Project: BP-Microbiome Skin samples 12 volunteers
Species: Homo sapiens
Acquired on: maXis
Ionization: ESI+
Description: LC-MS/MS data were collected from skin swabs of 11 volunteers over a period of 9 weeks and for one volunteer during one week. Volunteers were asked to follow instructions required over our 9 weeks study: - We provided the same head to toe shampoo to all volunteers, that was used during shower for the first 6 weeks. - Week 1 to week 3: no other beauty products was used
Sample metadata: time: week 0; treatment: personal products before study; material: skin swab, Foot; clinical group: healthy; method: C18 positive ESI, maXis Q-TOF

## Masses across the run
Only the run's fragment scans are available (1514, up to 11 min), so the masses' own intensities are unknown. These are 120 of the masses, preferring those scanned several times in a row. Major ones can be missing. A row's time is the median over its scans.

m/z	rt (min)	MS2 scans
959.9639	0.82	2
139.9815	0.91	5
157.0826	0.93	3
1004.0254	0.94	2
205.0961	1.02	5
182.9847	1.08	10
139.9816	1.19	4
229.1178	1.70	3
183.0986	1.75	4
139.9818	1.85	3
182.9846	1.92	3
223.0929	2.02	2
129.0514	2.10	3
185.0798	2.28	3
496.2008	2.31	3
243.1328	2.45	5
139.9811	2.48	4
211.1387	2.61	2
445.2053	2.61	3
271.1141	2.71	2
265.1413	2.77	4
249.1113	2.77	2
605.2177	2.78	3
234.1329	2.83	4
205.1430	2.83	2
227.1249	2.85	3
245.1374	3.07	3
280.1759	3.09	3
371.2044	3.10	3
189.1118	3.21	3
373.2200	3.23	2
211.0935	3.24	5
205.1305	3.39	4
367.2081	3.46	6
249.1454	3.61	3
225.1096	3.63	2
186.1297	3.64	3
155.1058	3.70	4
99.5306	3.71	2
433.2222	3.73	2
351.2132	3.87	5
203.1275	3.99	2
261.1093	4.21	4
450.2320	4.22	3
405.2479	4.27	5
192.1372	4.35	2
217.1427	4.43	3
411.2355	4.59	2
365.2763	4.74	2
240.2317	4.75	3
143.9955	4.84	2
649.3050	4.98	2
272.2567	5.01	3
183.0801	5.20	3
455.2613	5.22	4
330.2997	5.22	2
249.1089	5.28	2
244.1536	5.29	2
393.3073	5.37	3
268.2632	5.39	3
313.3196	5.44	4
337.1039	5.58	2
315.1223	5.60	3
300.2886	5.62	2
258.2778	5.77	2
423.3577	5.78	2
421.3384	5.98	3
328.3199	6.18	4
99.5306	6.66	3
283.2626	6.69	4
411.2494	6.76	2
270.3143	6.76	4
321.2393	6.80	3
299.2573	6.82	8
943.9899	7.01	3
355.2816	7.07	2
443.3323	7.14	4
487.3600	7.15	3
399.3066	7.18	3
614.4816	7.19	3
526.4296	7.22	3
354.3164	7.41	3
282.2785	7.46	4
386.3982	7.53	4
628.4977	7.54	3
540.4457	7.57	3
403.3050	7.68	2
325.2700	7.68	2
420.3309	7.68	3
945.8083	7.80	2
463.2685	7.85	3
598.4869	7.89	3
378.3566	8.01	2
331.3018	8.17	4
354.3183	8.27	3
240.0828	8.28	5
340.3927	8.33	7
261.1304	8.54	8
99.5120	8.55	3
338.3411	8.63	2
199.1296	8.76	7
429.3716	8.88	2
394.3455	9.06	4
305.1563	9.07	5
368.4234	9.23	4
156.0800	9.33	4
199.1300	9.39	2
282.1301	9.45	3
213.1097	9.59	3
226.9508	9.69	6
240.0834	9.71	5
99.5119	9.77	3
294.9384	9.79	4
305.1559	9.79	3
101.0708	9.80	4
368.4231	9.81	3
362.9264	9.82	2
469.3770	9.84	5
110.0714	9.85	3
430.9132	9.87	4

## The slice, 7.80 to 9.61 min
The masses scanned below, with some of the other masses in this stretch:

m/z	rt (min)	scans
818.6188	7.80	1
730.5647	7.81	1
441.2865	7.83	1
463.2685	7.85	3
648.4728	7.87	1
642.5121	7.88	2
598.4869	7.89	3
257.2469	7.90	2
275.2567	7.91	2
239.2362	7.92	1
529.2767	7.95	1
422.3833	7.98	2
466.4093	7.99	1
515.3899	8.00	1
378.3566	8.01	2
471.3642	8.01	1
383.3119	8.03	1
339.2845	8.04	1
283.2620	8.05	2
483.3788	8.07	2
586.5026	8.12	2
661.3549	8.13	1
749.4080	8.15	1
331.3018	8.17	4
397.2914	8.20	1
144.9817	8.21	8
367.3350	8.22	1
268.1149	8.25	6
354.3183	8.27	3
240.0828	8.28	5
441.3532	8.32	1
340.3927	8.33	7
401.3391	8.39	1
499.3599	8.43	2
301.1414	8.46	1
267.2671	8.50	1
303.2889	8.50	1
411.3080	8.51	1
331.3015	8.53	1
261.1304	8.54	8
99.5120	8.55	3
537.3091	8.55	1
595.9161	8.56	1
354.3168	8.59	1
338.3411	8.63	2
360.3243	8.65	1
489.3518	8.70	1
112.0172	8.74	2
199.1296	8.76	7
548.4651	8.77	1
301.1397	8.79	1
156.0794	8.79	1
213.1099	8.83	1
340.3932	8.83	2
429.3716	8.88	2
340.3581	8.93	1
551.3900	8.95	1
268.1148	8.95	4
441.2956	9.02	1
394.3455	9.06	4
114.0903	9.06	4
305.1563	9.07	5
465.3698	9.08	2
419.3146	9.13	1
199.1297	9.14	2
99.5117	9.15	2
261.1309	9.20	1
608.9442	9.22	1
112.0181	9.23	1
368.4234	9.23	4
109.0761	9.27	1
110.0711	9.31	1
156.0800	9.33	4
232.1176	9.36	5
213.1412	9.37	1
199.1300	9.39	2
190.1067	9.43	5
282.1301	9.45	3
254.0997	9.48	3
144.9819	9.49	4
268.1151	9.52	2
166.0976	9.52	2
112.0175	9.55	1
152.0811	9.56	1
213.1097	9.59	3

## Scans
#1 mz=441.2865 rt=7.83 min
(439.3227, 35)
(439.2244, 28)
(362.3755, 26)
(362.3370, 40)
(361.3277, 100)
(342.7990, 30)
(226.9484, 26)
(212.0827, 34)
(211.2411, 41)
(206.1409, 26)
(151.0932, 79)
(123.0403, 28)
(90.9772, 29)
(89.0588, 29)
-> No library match. Formula: undetermined. Mass differences fit SO3 to 361.3277. Small ions: 89.0588 C4H9O2+.

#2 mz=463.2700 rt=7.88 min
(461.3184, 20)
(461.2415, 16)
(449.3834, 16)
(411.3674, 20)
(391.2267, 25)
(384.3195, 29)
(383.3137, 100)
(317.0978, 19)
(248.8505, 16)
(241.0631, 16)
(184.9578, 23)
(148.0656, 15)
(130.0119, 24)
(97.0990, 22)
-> Best ion formula, uncertain: C21H44NaO7S+. Much of the strong signal is not assigned to this ion.

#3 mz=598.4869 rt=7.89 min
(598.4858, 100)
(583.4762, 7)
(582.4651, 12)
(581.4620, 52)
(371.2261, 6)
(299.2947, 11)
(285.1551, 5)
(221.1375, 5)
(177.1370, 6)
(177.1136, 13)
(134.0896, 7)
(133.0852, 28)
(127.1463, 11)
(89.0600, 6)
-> Best ion formula, uncertain: C31H68NO9+. This scan alone may not settle the call. Estimated probability 0.79.

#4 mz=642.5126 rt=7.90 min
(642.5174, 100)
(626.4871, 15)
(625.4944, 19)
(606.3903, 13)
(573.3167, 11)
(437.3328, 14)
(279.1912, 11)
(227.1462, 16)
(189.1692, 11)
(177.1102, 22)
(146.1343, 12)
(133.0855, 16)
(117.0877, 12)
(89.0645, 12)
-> Best ion formula, uncertain: C33H72NO10+. This scan alone may not settle the call.

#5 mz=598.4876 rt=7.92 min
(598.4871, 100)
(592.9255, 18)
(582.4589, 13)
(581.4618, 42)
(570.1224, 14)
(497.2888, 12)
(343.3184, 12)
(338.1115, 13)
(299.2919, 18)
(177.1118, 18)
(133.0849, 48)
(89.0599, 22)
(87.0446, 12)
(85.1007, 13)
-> Best ion formula, uncertain: C31H68NO9+.

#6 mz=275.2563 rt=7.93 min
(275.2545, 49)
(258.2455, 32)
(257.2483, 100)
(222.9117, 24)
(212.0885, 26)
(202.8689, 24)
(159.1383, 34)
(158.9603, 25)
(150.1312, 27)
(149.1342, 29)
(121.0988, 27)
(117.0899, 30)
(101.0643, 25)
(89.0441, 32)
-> Best ion formula, uncertain: C16H35O3+. This scan alone may not settle the call. Much of the strong signal is not assigned to this ion.

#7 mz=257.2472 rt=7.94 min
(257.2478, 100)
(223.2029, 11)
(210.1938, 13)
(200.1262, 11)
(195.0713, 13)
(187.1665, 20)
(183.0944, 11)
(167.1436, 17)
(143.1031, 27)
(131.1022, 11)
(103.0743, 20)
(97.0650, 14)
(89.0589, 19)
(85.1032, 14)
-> Best ion formula, uncertain: C16H33O2+.

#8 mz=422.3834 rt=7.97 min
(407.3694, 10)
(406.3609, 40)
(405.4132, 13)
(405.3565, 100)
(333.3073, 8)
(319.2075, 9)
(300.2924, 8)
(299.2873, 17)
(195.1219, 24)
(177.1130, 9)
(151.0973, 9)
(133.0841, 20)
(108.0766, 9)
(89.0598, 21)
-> Assigned product ions: 405.3565 C23H49O5+, 195.1219 C8H19O5+. Best ion formula, uncertain: C23H52NO5+. Estimated probability 0.57.
Structure candidates for C23H48O5 [M+NH4]+, most likely first: 2-[2-[2-(2-pentadecoxyethoxy)ethoxy]ethoxy]ethanol, CCCCCCCCCCCCCCCOCCOCCOCCOCCO: 0.38 | none of these: 0.62

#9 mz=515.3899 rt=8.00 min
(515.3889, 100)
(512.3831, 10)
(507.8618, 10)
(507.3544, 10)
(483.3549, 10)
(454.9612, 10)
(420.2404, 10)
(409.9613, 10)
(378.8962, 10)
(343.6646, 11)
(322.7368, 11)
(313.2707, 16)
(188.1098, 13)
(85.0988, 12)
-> Best ion formula, uncertain: C27H56NaO7+. Another ion of the same compound would help confirm this.

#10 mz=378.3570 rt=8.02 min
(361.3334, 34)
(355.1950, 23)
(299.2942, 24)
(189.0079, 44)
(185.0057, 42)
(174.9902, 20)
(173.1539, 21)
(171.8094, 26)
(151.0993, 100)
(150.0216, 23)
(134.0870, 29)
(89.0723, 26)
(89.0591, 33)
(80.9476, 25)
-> Best ion formula, uncertain: C21H48NO4+. This scan alone may not settle the call. Much of the strong signal is not assigned to this ion.

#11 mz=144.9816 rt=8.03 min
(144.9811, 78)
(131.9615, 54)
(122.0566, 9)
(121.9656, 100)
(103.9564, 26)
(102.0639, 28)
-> Reads as iron adduct ion (FeC3H7NO2+). Estimated probability 0.95.

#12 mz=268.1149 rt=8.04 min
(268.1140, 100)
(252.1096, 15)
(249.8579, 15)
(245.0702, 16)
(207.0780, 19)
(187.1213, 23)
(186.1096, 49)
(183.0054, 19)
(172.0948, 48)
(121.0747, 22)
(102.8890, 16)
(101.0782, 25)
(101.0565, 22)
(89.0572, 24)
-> Ion formula C11H19NNaO5+; adduct and structure open. This scan alone may not settle the call.

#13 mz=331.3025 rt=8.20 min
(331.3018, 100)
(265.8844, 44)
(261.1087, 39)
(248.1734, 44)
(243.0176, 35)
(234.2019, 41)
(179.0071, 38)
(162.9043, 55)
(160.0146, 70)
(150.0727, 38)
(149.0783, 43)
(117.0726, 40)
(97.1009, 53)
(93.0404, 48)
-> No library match. Formula: undetermined. Small ions: 97.1009 C7H13+.

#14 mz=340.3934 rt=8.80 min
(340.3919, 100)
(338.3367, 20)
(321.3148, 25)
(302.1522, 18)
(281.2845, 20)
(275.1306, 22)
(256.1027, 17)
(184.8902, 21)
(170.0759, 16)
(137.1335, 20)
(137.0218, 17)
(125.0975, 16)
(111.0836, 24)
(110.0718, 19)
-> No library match. Formula: undetermined. Small ions: 137.1335 C10H17+.

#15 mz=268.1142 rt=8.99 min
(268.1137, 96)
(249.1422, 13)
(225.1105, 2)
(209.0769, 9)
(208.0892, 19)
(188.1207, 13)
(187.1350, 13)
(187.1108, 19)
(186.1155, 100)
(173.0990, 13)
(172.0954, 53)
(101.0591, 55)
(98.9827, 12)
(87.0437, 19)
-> Best ion formula, uncertain: C11H19NNaO5+. This scan alone may not settle the call.

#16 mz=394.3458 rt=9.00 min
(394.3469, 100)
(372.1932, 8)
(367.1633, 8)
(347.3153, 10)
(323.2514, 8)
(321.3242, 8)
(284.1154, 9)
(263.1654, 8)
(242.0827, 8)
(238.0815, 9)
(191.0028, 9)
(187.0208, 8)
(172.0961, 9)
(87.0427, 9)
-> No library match. Formula: undetermined. Small ions: 87.0427 C4H7O2+.

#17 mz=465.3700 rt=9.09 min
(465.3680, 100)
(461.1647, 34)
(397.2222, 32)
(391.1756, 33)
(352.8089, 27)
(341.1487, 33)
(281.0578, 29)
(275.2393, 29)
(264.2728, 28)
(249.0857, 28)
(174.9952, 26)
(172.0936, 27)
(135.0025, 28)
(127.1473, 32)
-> Best ion formula, uncertain: C30H50NaO2+. Another ion of the same compound would help confirm this. Much of the strong signal is not assigned to this ion.

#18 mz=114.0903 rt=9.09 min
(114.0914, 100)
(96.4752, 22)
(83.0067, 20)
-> Best ion formula, uncertain: C6H12NO+. This scan alone may not settle the call.

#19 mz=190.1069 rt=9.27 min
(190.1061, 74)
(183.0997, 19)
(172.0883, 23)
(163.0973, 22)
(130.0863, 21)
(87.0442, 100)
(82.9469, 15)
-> Best ion formula, uncertain: C8H16NO4+. Estimated probability 0.76.

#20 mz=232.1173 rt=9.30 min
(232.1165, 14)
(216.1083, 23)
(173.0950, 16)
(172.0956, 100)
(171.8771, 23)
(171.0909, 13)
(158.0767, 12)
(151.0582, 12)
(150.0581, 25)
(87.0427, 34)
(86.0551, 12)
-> Best ion formula, uncertain: C10H18NO5+. This scan alone may not settle the call.

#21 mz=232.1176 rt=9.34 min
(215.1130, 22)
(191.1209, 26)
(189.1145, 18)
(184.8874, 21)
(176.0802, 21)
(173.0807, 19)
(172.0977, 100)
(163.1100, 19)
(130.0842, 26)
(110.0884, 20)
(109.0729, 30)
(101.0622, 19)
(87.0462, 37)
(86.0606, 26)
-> Best ion formula, uncertain: C10H18NO5+. This scan alone may not settle the call.

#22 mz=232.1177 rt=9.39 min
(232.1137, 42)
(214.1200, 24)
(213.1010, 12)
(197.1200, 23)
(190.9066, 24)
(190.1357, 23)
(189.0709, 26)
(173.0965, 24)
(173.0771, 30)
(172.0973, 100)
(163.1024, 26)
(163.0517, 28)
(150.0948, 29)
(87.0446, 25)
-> Best ion formula, uncertain: C10H18NO5+. This scan alone may not settle the call.

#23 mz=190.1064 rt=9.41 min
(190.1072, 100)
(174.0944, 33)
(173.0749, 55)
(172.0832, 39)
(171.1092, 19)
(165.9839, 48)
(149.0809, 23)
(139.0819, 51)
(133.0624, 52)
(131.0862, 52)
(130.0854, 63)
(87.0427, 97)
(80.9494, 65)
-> Best ion formula, uncertain: C8H16NO4+. This scan alone may not settle the call.

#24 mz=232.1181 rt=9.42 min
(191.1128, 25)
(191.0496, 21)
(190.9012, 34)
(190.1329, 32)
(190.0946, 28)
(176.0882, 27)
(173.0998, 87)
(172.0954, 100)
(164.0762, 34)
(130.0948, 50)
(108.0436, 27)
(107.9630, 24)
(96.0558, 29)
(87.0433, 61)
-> Best ion formula, uncertain: C10H18NO5+. This scan alone may not settle the call.

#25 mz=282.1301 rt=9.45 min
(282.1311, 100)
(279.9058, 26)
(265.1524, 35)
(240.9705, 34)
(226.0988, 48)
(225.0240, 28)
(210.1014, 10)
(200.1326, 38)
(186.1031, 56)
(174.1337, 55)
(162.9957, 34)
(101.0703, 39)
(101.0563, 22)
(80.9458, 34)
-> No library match. Formula: undetermined. Small ions: 174.1337 C6H16N5O+, 101.0703 C4H9N2O+.

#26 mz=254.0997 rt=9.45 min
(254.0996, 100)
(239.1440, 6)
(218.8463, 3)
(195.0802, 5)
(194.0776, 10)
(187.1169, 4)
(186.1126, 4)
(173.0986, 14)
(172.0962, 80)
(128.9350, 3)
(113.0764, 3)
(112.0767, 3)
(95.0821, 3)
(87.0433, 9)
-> Ion C10H17NNaO5+, likely [M+Na]+ of C10H17NO5; structure open. Estimated probability 0.86. Class: Carboxylic acids and derivatives.
Structure candidates for C10H17NO5 [M+Na]+, most likely first: 2-[acetyl(2-acetyloxyethyl)amino]ethyl acetate, CC(=O)OCCN(CCOC(C)=O)C(C)=O: 0.42 | (2-acetamido-3-acetyloxybutyl) acetate, CC(=O)NC(COC(C)=O)C(C)OC(C)=O: 0.04 | CC(=O)OCC(COC(C)=O)N(C)C(C)=O (in silico): 0.03 | none of these: 0.51

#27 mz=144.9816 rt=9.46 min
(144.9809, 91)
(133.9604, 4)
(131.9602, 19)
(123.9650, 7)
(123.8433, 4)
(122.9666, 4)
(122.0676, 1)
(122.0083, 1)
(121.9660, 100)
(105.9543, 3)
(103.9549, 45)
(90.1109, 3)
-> Reads as inorganic or metal-containing ion. Estimated probability 0.80.

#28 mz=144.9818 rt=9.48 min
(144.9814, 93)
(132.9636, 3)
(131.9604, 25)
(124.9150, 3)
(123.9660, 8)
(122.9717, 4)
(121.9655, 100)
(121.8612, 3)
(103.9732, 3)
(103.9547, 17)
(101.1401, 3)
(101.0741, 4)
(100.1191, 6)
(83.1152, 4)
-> Reads as inorganic or metal-containing ion. Estimated probability 0.80.

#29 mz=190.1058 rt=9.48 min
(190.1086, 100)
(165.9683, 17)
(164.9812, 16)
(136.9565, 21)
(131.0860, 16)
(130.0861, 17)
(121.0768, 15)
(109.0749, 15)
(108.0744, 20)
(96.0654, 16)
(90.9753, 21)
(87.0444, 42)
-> Best ion formula, uncertain: C8H16NO4+. This scan alone may not settle the call.

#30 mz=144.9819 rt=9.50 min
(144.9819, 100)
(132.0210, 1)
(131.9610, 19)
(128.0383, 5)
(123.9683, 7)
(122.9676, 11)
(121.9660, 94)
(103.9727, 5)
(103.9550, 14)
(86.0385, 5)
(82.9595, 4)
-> Reads as inorganic or metal-containing ion. Estimated probability 0.80.

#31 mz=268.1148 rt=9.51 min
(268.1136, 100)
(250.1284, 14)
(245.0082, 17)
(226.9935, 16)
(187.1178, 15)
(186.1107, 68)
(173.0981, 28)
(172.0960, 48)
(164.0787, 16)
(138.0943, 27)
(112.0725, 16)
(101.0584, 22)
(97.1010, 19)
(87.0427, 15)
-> Ion C11H19NNaO5+, likely [M+Na]+ of C11H19NO5; structure open. Estimated probability 0.89. Class: Carboxylic acids and derivatives. This scan alone may not settle the call.
Structure candidates for C11H19NO5 [M+Na]+, most likely first: CCC(=O)OCCN(CCOC(C)=O)C(C)=O (in silico): 0.10 | 2-[formyl(2-propanoyloxyethyl)amino]ethyl propanoate, CCC(=O)OCCN(C=O)CCOC(=O)CC: 0.08 | none of these: 0.82

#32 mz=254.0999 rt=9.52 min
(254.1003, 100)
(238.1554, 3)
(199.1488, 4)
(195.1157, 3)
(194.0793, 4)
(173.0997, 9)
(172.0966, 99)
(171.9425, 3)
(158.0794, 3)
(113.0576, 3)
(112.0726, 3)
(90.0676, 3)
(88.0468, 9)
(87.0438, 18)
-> Tentatively 2-[acetyl(2-acetyloxyethyl)amino]ethyl acetate, CC(=O)OCCN(CCOC(C)=O)C(C)=O (C10H17NO5, [M+Na]+). Estimated probability 0.57. Class: Carboxylic acids and derivatives.
Structure candidates for C10H17NO5 [M+Na]+, most likely first: 2-[acetyl(2-acetyloxyethyl)amino]ethyl acetate, CC(=O)OCCN(CCOC(C)=O)C(C)=O: 0.57 | none of these: 0.43

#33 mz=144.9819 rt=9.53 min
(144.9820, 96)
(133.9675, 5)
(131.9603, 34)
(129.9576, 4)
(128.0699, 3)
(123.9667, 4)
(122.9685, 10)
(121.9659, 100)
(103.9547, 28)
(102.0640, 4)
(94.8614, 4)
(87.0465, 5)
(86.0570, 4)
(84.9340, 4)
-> Reads as inorganic or metal-containing ion. Estimated probability 0.80.

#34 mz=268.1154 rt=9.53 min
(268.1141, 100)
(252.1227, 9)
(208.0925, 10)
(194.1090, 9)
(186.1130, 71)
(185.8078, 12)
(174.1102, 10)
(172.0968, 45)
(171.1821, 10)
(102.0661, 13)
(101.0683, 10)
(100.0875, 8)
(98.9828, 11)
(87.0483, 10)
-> Ion C11H19NNaO5+, likely [M+Na]+ of C11H19NO5; structure open. Estimated probability 0.90. Class: Carboxylic acids and derivatives. This scan alone may not settle the call.
Structure candidates for C11H19NO5 [M+Na]+, most likely first: CCC(=O)OCCN(CCOC(C)=O)C(C)=O (in silico): 0.10 | 2-[formyl(2-propanoyloxyethyl)amino]ethyl propanoate, CCC(=O)OCCN(C=O)CCOC(=O)CC: 0.08 | none of these: 0.82

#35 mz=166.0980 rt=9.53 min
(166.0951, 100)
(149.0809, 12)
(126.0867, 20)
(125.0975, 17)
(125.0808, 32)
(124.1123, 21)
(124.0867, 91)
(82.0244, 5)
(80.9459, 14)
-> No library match. Formula: undetermined. Mass differences fit C2H2O to 124.0867.

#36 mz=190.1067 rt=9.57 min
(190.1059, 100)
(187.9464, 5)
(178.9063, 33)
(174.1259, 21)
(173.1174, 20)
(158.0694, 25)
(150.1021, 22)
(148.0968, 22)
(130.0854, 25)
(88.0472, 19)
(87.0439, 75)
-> Best ion formula, uncertain: C8H16NO4+. This scan alone may not settle the call.

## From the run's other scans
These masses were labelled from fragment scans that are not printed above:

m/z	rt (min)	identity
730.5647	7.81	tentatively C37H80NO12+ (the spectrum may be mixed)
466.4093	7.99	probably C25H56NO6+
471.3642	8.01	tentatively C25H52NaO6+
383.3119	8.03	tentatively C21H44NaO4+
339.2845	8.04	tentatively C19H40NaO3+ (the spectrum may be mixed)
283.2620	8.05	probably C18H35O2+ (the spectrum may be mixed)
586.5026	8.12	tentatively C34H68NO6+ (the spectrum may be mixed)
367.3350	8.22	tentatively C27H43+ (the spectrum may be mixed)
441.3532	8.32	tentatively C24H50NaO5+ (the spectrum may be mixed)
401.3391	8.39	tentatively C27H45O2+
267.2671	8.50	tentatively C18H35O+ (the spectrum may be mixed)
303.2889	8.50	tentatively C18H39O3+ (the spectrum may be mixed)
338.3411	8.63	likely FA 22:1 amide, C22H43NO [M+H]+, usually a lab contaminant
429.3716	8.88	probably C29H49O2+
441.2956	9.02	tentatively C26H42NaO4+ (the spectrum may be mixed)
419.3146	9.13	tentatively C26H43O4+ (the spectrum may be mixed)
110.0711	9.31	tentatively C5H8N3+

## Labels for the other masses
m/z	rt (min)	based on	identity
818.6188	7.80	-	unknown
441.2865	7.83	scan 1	unknown
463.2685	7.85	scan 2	tentatively C21H44NaO7S+ (the spectrum may be mixed)
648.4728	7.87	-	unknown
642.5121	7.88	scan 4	tentatively C33H72NO10+
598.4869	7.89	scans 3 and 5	tentatively C31H68NO9+
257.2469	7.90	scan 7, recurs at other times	tentatively C16H33O2+ (perhaps background, or a peak's tail)
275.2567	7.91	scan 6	tentatively C16H35O3+ (the spectrum may be mixed)
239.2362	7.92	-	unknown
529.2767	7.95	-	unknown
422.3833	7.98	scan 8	tentatively C23H52NO5+
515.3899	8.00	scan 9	tentatively C27H56NaO7+
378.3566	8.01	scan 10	tentatively C21H48NO4+ (the spectrum may be mixed)
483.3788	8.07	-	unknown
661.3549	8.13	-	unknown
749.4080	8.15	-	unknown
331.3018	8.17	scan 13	unknown
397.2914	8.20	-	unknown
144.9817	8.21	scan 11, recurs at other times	probably an iron adduct ion (perhaps background, or a peak's tail)
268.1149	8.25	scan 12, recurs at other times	probably C11H19NNaO5+ (perhaps background, or a peak's tail)
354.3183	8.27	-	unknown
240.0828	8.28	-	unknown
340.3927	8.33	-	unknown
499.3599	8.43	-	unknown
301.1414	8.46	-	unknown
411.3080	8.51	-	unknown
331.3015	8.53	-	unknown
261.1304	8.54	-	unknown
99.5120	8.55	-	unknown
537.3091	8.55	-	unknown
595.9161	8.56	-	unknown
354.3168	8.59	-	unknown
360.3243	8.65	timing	probably [M+Na]+ of the molecule that gives 338.3411 (likely FA 22:1 amide), usually a lab contaminant
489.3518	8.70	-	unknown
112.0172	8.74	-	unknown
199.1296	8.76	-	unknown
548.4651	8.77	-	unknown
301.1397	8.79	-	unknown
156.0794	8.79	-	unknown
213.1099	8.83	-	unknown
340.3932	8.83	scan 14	unknown
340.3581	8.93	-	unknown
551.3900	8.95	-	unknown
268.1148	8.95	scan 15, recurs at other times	tentatively C11H19NNaO5+ (perhaps background, or a peak's tail)
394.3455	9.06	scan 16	unknown
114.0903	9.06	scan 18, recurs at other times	tentatively C6H12NO+ (perhaps background, or a peak's tail)
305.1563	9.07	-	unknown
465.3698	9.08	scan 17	tentatively C30H50NaO2+ (the spectrum may be mixed)
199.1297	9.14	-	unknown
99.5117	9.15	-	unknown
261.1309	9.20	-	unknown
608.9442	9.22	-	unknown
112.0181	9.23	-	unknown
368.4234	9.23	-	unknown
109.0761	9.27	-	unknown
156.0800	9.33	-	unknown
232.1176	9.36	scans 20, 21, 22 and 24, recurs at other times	tentatively C10H18NO5+ (perhaps background, or a peak's tail)
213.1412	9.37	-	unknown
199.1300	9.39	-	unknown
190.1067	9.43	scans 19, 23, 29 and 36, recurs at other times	tentatively C8H16NO4+ (perhaps background, or a peak's tail)
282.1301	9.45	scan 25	unknown
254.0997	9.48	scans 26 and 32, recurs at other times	tentatively 2-[acetyl(2-acetyloxyethyl)amino]ethyl acetate, C10H17NO5 [M+Na]+, usually a lab contaminant (perhaps background, or a peak's tail)
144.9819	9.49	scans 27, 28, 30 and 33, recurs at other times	probably an inorganic or metal-containing ion (perhaps background, or a peak's tail)
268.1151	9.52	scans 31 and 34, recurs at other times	probably C11H19NO5 [M+Na]+ (perhaps background, or a peak's tail)
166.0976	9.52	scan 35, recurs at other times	unknown (perhaps background, or a peak's tail)
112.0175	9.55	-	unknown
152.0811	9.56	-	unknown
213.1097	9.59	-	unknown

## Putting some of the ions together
- At 8.63 min, 2 masses probably come from one molecule, likely FA 22:1 amide (C22H43NO), usually a lab contaminant: 338.3411 [M+H]+ and 360.3243 [M+Na]+.